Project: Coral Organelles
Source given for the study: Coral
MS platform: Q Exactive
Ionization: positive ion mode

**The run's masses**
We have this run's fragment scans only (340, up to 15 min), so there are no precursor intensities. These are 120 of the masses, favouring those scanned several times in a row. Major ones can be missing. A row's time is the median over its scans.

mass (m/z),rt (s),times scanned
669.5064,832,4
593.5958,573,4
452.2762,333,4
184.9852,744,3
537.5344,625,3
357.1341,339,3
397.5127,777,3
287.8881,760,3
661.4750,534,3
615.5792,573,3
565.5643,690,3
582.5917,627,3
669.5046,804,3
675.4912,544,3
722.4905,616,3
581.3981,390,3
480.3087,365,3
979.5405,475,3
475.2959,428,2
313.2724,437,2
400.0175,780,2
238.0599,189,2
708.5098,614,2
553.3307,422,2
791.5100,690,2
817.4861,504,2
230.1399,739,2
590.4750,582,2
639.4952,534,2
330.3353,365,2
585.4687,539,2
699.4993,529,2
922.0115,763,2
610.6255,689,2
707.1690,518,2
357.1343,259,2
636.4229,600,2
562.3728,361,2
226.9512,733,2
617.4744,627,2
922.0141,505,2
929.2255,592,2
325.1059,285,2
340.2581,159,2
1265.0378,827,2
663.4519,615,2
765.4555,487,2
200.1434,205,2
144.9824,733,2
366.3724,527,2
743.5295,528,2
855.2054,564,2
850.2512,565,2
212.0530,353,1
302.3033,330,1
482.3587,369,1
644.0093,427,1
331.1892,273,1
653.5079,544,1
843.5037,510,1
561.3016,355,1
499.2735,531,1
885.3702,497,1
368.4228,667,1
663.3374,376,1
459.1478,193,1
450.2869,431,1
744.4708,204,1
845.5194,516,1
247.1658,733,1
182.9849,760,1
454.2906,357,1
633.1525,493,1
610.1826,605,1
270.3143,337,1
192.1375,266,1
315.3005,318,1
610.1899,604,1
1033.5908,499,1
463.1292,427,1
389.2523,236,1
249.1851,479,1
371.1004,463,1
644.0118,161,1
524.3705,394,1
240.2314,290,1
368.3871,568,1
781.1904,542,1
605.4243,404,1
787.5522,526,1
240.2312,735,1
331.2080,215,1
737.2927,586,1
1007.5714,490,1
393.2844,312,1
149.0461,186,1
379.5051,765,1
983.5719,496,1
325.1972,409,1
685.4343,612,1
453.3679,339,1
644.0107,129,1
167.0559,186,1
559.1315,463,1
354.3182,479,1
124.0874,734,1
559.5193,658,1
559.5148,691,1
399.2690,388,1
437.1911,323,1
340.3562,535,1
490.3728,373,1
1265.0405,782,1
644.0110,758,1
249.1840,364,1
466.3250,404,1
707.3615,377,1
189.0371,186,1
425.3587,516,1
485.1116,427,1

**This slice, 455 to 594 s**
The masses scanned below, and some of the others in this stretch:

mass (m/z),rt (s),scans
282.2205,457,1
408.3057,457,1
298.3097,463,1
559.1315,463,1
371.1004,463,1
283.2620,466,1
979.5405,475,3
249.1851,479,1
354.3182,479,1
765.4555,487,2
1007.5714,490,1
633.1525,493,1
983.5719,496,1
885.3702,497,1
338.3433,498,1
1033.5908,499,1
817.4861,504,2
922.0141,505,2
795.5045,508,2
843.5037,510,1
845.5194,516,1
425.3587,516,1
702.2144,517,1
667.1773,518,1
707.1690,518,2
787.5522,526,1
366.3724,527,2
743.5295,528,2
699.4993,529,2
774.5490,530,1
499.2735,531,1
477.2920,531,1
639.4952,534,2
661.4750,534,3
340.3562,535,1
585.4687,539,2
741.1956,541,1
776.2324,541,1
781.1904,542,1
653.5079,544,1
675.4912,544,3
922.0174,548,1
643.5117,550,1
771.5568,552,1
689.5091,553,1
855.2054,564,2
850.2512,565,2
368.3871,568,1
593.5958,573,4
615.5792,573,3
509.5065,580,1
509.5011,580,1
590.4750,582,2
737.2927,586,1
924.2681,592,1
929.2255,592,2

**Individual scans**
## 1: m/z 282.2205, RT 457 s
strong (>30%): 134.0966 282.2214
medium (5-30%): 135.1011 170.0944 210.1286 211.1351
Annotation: [M+H]+ of C20H27N; best candidate, uncertain: N-phenyl-4-(2,4,4-trimethylpentan-2-yl)aniline, CC(C)(C)CC(C)(C)c1ccc(Nc2ccccc2)cc1. (p = 0.56). Likely class: Benzene and substituted derivatives.
Ranked candidates for C20H27N [M+H]+:
- 0.56 N-phenyl-4-(2,4,4-trimethylpentan-2-yl)aniline, CC(C)(C)CC(C)(C)c1ccc(Nc2ccccc2)cc1
- 0.10 DBDPA, CC(C)(C)c1ccc(Nc2ccc(C(C)(C)C)cc2)cc1
- 0.06 4-(2-methylheptan-2-yl)-N-phenylaniline, CCCCCC(C)(C)c1ccc(Nc2ccccc2)cc1
- 0.28 other
Fragment ions:
- 134.0966 C9H12N+
- 210.1286 C15H16N+
- 211.1351 C15H17N+•
- 282.2214 C20H28N+ (precursor)

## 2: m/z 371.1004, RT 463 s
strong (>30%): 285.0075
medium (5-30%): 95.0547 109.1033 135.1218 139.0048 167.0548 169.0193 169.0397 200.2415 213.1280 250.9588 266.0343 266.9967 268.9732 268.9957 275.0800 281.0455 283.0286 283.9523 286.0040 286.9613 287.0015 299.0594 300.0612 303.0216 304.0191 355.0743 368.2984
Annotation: Reads as siloxane background ion. (p = 0.95)

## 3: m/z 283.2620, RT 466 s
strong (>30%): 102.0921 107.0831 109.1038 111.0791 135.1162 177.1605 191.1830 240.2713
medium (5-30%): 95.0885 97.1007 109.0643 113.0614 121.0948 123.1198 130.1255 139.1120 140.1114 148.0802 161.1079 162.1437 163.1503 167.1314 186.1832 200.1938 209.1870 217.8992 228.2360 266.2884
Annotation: Best ion formula, uncertain: C18H35O2+. This scan alone may not settle the call. Much of the strong signal is not assigned to this ion.

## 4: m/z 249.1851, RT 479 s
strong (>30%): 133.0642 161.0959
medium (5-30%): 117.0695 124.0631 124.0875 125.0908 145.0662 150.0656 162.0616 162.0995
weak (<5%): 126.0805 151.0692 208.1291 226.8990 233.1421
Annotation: Best ion formula, uncertain: C16H25O2+. The call may need more than this one scan. (p = 0.81).
Fragment ions:
- 117.0695 C9H9+
- 133.0642 C9H9O+
- 161.0959 C11H13O+

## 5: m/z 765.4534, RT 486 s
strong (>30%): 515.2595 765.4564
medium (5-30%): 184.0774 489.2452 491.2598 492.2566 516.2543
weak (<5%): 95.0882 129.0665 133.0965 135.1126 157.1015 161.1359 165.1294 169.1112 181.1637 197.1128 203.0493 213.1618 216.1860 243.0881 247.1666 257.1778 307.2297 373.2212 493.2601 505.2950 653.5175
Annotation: Small ions: 157.1015 C12H13+, 135.1126 C5H15N2O2+, 129.0665 C5H9N2O2+.

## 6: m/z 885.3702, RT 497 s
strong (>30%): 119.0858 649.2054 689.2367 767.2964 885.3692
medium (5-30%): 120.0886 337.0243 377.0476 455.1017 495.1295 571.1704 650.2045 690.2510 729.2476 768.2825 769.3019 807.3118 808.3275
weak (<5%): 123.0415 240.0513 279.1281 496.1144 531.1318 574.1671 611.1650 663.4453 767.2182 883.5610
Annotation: [M+H]+ of C53H58O8P2; best candidate, uncertain: CC(C)(c1ccccc1)c1ccc(OP2(=O)OCC3(CO2)COP(=O)(Oc2ccc(C(C)(C)c4ccccc4)cc2C(C)(C)c2ccccc2)OC3)c(C(C)(C)c2ccccc2)c1. (p = 0.51).
Ranked candidates for C53H58O8P2 [M+H]+:
- 0.51 CC(C)(c1ccccc1)c1ccc(OP2(=O)OCC3(CO2)COP(=O)(Oc2ccc(C(C)(C)c4ccccc4)cc2C(C)(C)c2ccccc2)OC3)c(C(C)(C)c2ccccc2)c1
- 0.49 other
Fragment ions:
- 119.0858 C9H11+
- 337.0243 C11H15O8P2+
- 455.1017 C20H25O8P2+
- 495.1295 C30H25O3P2+
- 531.1318 C26H29O8P2+
- 649.2054 C42H35O3P2+
- 808.3275 C47H54O8P2+•
- 885.3692 C53H59O8P2+ (precursor)

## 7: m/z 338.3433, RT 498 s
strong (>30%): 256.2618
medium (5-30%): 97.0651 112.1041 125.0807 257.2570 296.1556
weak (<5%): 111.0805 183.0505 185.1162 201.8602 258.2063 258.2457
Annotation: Composition C22H44NO+; not identified further. This scan alone may not settle the call.

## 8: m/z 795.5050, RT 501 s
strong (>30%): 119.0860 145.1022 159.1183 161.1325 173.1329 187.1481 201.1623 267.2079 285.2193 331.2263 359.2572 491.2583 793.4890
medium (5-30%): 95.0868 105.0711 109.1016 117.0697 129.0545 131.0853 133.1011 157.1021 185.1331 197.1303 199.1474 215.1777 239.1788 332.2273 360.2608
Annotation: Small ions: 173.1329 C13H17+, 161.1325 C12H17+, 133.1011 C10H13+, 131.0853 C10H11+, 129.0545 C6H9O3+, 119.0860 C9H11+, 117.0697 C9H9+, 109.1016 C8H13+.

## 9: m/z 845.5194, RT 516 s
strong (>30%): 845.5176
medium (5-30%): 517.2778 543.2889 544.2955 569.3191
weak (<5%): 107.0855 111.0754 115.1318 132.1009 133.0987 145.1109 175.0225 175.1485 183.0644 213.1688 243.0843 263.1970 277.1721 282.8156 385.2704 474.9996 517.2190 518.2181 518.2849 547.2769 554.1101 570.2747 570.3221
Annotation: Best ion formula, uncertain: C49H74NaO10+. This scan alone may not settle the call.

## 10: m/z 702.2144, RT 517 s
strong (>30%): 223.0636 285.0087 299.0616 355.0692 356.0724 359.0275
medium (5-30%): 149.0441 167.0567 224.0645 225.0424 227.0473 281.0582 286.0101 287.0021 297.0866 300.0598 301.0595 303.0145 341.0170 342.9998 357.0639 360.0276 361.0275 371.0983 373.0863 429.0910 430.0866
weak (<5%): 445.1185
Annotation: Reads as siloxane background ion. (p = 0.95)

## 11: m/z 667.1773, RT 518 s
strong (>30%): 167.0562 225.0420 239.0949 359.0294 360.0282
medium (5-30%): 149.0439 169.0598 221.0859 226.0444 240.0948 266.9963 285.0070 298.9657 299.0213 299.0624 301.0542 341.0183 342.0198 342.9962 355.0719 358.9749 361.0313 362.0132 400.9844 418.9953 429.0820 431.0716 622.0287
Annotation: Reads as siloxane background ion. (p = 0.95)

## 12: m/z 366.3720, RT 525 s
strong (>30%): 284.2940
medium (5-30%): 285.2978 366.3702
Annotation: [M+H]+ of C24H47NO; probably N-cyclohexyloctadecanamide, CCCCCCCCCCCCCCCCCC(=O)NC1CCCCC1 or a near isomer. (p = 0.78).
Fragment ions:
- 284.2940 C18H38NO+
- 366.3702 C24H48NO+ (precursor)

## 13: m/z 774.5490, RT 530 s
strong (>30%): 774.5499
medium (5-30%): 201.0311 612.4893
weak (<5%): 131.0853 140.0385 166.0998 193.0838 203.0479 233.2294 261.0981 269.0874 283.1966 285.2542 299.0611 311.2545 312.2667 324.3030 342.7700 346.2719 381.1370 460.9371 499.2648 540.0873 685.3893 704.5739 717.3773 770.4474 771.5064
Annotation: A weak lead: HexCer 37:4;O3, C43H77NO9, [M+Na]+.

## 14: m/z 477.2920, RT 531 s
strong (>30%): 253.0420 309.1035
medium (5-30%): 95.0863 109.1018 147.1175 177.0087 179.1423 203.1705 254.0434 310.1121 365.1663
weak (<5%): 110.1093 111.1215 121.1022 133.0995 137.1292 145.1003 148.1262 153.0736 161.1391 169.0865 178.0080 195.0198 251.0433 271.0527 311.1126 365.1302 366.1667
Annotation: Small ions: 147.1175 C11H15+, 109.1018 C8H13+.

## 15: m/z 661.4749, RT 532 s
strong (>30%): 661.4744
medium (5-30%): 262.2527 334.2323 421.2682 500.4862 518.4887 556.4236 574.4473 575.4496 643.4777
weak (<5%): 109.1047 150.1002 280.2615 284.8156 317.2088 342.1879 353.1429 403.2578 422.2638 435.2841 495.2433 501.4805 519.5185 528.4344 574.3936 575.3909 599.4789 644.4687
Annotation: Best ion formula, uncertain: C36H66N2NaO7+. This scan alone may not settle the call. (p = 0.78).
Ranked candidates for C36H66N2O7 [M+Na]+:
- 0.31 CC(C)CCCCCCCC=CCCC(=O)OC(CCCCCCCCCCC(C)C)CC(=O)NCC(=O)NC(CO)C(=O)O
- 0.69 other
Fragment ions:
- 262.2527 C18H32N+
- 280.2615 C16H35NNaO+
- 317.2088 C18H30NaO3+
- 342.1879 C15H29NNaO6+
- 403.2578 C21H36N2NaO4+
- 421.2682 C21H38N2NaO5+
- 574.3936 C31H55N2NaO6+•
- 574.4473 C35H60NO5+
- 575.3909 C32H56NaO7+
- 661.4744 C36H66N2NaO7+ (precursor)

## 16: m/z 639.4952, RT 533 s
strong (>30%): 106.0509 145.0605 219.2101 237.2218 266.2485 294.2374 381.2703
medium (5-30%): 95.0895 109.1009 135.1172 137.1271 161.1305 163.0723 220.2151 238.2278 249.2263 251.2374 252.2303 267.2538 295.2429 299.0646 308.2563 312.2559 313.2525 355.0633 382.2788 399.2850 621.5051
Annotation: Ion C36H67N2O7+, likely [M+H]+ of C36H66N2O7; structure open. (p = 0.93).
Ranked candidates for C36H66N2O7 [M+H]+:
- 0.27 CC(C)CCCCCCCC=CCCC(=O)OC(CCCCCCCCCCC(C)C)CC(=O)NCC(=O)NC(CO)C(=O)O
- 0.15 CCCCCC=CCCCCCCCC(=O)OC(CCCCCCCC)CCCCCCC(=O)NCC(=O)NC(CO)C(=O)O
- 0.04 CCCCCC=CCCCCCCCC(=O)OC(CCCCCCC)CCCCCCCC(=O)NCC(=O)NC(CO)C(=O)O (in silico)
- 0.54 other
Fragment ions:
- 106.0509 C3H8NO3+
- 109.1009 C8H13+
- 135.1172 C10H15+
- 145.0605 C5H9N2O3+
- 163.0723 C5H11N2O4+
- 219.2101 C16H27+
- 237.2218 C16H29O+
- 251.2374 C17H31O+
- 266.2485 C17H32NO+
- 312.2559 C21H32N2+•
- 313.2525 C22H33O+
- 382.2788 C18H40NO7+
- 399.2850 C21H39N2O5+

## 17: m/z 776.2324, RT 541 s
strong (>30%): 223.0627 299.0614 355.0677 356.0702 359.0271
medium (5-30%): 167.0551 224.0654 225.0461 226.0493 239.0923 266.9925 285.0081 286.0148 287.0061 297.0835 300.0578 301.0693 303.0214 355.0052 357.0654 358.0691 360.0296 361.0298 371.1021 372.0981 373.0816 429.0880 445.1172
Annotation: Reads as siloxane background ion. (p = 0.95)

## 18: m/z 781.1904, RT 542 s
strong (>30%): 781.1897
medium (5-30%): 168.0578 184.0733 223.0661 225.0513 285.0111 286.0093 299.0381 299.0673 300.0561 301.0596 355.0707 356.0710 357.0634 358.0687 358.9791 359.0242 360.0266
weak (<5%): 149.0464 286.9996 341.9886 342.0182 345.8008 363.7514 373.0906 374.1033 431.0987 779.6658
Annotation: Reads as siloxane background ion. This scan alone may not settle the call. (p = 0.93)

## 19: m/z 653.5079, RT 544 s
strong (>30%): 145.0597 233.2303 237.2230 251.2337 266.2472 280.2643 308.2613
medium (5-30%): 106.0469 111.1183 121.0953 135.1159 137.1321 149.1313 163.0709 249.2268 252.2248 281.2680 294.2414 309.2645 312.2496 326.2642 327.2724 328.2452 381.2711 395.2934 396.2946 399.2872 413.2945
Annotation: Best ion formula, uncertain: C37H69N2O7+. This scan alone may not settle the call.

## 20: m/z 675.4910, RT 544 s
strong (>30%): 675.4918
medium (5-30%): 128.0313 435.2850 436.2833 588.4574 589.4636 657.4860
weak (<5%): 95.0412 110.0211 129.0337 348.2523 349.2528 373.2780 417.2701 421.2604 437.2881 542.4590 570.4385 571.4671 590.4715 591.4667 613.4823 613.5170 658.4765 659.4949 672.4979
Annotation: Tentatively CC(C)CCCCCCCC=CCCC(=O)OC(CCCCCCCCCCCC(C)C)CC(=O)NCC(=O)NC(CO)C(=O)O or a related isomer (C37H68N2O7, [M+Na]+). (p = 0.52).
Ranked candidates for C37H68N2O7 [M+Na]+:
- 0.41 CC(C)CCCCCCCC=CCCC(=O)OC(CCCCCCCCCCCC(C)C)CC(=O)NCC(=O)NC(CO)C(=O)O
- 0.10 CCCCCC=CCCCCCCCC(=O)OC(CCCCCCCC)CCCCCCCC(=O)NCC(=O)NC(CO)C(=O)O
- 0.04 CCCCCC=CCCCCCCCC(=O)OC(CCCCCCC)CCCCCCCCC(=O)NCC(=O)NC(CO)C(=O)O (in silico)
- 0.45 other
Fragment ions:
- 110.0211 C3H5NNaO2+
- 128.0313 C3H7NNaO3+
- 421.2604 C24H37O6+
- 436.2833 C25H40O6+•
- 542.4590 C35H60NO3+
- 570.4385 C32H60NO7+
- 675.4918 C37H68N2NaO7+ (precursor)

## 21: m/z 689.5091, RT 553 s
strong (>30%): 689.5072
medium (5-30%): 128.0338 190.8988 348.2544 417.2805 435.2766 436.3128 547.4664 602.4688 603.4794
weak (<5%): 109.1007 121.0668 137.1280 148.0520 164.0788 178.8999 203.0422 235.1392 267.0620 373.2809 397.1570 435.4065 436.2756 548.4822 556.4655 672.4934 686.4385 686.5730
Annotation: Small ions: 128.0338 C5H6NO3+, 109.1007 C8H13+.

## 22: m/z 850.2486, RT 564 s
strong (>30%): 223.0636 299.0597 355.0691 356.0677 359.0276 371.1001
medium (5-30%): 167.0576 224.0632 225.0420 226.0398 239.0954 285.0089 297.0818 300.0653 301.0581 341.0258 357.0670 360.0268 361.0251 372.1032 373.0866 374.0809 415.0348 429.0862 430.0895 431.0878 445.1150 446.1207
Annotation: Reads as siloxane background ion. (p = 0.95)

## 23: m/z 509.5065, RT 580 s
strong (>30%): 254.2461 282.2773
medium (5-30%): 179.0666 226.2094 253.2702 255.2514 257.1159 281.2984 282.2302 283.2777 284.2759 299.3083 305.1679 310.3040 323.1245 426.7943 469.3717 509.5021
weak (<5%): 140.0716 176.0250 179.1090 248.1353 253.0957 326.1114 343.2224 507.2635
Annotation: Best ion formula, uncertain: C32H65N2O2+. This scan alone may not settle the call.

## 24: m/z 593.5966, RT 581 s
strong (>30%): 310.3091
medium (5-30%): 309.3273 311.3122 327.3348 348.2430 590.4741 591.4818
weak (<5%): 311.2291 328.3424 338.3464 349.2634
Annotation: Best ion formula, uncertain: C38H77N2O2+. This scan alone may not settle the call.

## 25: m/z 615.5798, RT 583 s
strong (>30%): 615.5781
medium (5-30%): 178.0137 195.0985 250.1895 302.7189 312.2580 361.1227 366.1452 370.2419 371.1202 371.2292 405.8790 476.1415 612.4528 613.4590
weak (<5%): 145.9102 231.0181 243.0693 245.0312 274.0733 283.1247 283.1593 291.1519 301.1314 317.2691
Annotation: Composition C38H76N2NaO2+; not identified further. Another ion of the same compound would help confirm this.

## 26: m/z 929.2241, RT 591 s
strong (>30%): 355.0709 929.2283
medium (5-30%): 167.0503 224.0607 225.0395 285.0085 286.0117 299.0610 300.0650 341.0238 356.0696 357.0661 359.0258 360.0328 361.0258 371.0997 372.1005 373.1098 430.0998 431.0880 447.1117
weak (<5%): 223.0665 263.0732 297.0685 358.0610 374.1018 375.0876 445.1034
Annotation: Reads as siloxane background ion. This scan alone may not settle the call. (p = 0.93)

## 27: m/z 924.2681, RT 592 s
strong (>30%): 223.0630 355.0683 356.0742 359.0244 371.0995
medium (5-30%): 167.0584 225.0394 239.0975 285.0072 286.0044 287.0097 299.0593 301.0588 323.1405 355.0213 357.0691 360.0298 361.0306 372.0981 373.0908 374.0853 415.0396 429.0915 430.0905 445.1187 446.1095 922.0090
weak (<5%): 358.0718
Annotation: Reads as siloxane background ion. (p = 0.95)

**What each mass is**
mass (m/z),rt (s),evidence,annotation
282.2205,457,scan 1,"tentatively N-phenyl-4-(2,4,4-trimethylpentan-2-yl)aniline, C20H27N [M+H]+, usually a lab contaminant"
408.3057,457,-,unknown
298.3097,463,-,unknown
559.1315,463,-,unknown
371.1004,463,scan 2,probably a siloxane background ion
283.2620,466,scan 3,tentatively C18H35O2+ (the spectrum may be mixed)
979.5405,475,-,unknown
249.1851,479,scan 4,tentatively C16H25O2+
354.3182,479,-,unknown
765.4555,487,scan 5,unknown
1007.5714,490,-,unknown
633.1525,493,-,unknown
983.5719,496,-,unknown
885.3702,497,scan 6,"tentatively CC(C)(c1ccccc1)c1ccc(OP2(=O)OCC3(CO2)COP(=O)(Oc2ccc(C(C)(C)c4ccccc4)cc2C(C)(C)c2ccccc2)OC3)c(C(C)(C)c2ccccc2)c1, C53H58O8P2 [M+H]+, usually a lab contaminant"
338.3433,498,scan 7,probably C22H44NO+
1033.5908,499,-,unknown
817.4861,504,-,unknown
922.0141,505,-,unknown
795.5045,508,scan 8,unknown
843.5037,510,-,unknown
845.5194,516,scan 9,tentatively C49H74NaO10+
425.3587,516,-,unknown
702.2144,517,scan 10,probably a siloxane background ion
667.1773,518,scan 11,probably a siloxane background ion
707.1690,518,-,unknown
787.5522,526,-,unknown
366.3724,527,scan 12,"likely N-cyclohexyloctadecanamide or an isomer, C24H47NO [M+H]+, usually a lab contaminant"
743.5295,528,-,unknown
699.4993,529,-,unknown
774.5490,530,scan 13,"tentatively HexCer 37:4;O3, C43H77NO9 [M+Na]+"
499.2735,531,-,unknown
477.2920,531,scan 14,unknown
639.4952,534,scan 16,probably C36H66N2O7 [M+H]+
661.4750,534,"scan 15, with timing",probably [M+Na]+ of the molecule that gives 639.4952 (C36H66N2O7)
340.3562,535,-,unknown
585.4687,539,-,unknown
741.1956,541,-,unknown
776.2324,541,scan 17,probably a siloxane background ion
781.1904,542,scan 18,probably a siloxane background ion
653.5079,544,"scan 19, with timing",probably [M+H]+ of the molecule that gives 675.4912 (C37H68N2O7)
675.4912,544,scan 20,"tentatively CC(C)CCCCCCCC=CCCC(=O)OC(CCCCCCCCCCCC(C)C)CC(=O)NCC(=O)NC(CO)C(=O)O or an isomer, C37H68N2O7 [M+Na]+"
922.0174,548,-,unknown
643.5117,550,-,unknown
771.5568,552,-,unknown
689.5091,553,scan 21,unknown
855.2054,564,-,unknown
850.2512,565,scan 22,probably a siloxane background ion
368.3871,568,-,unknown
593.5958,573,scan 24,tentatively C38H77N2O2+
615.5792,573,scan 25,probably C38H76N2NaO2+
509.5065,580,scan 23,tentatively C32H65N2O2+
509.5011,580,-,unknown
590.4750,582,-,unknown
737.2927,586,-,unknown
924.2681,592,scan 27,probably a siloxane background ion
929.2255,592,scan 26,probably a siloxane background ion

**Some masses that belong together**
- At 534 s, 2 masses probably come from one molecule, C36H66N2O7: 639.4952 [M+H]+ and 661.4750 [M+Na]+.
- At 544 s, 2 masses probably come from one molecule, tentatively CC(C)CCCCCCCC=CCCC(=O)OC(CCCCCCCCCCCC(C)C)CC(=O)NCC(=O)NC(CO)C(=O)O or an isomer (C37H68N2O7): 675.4912 [M+Na]+ and 653.5079 [M+H]+.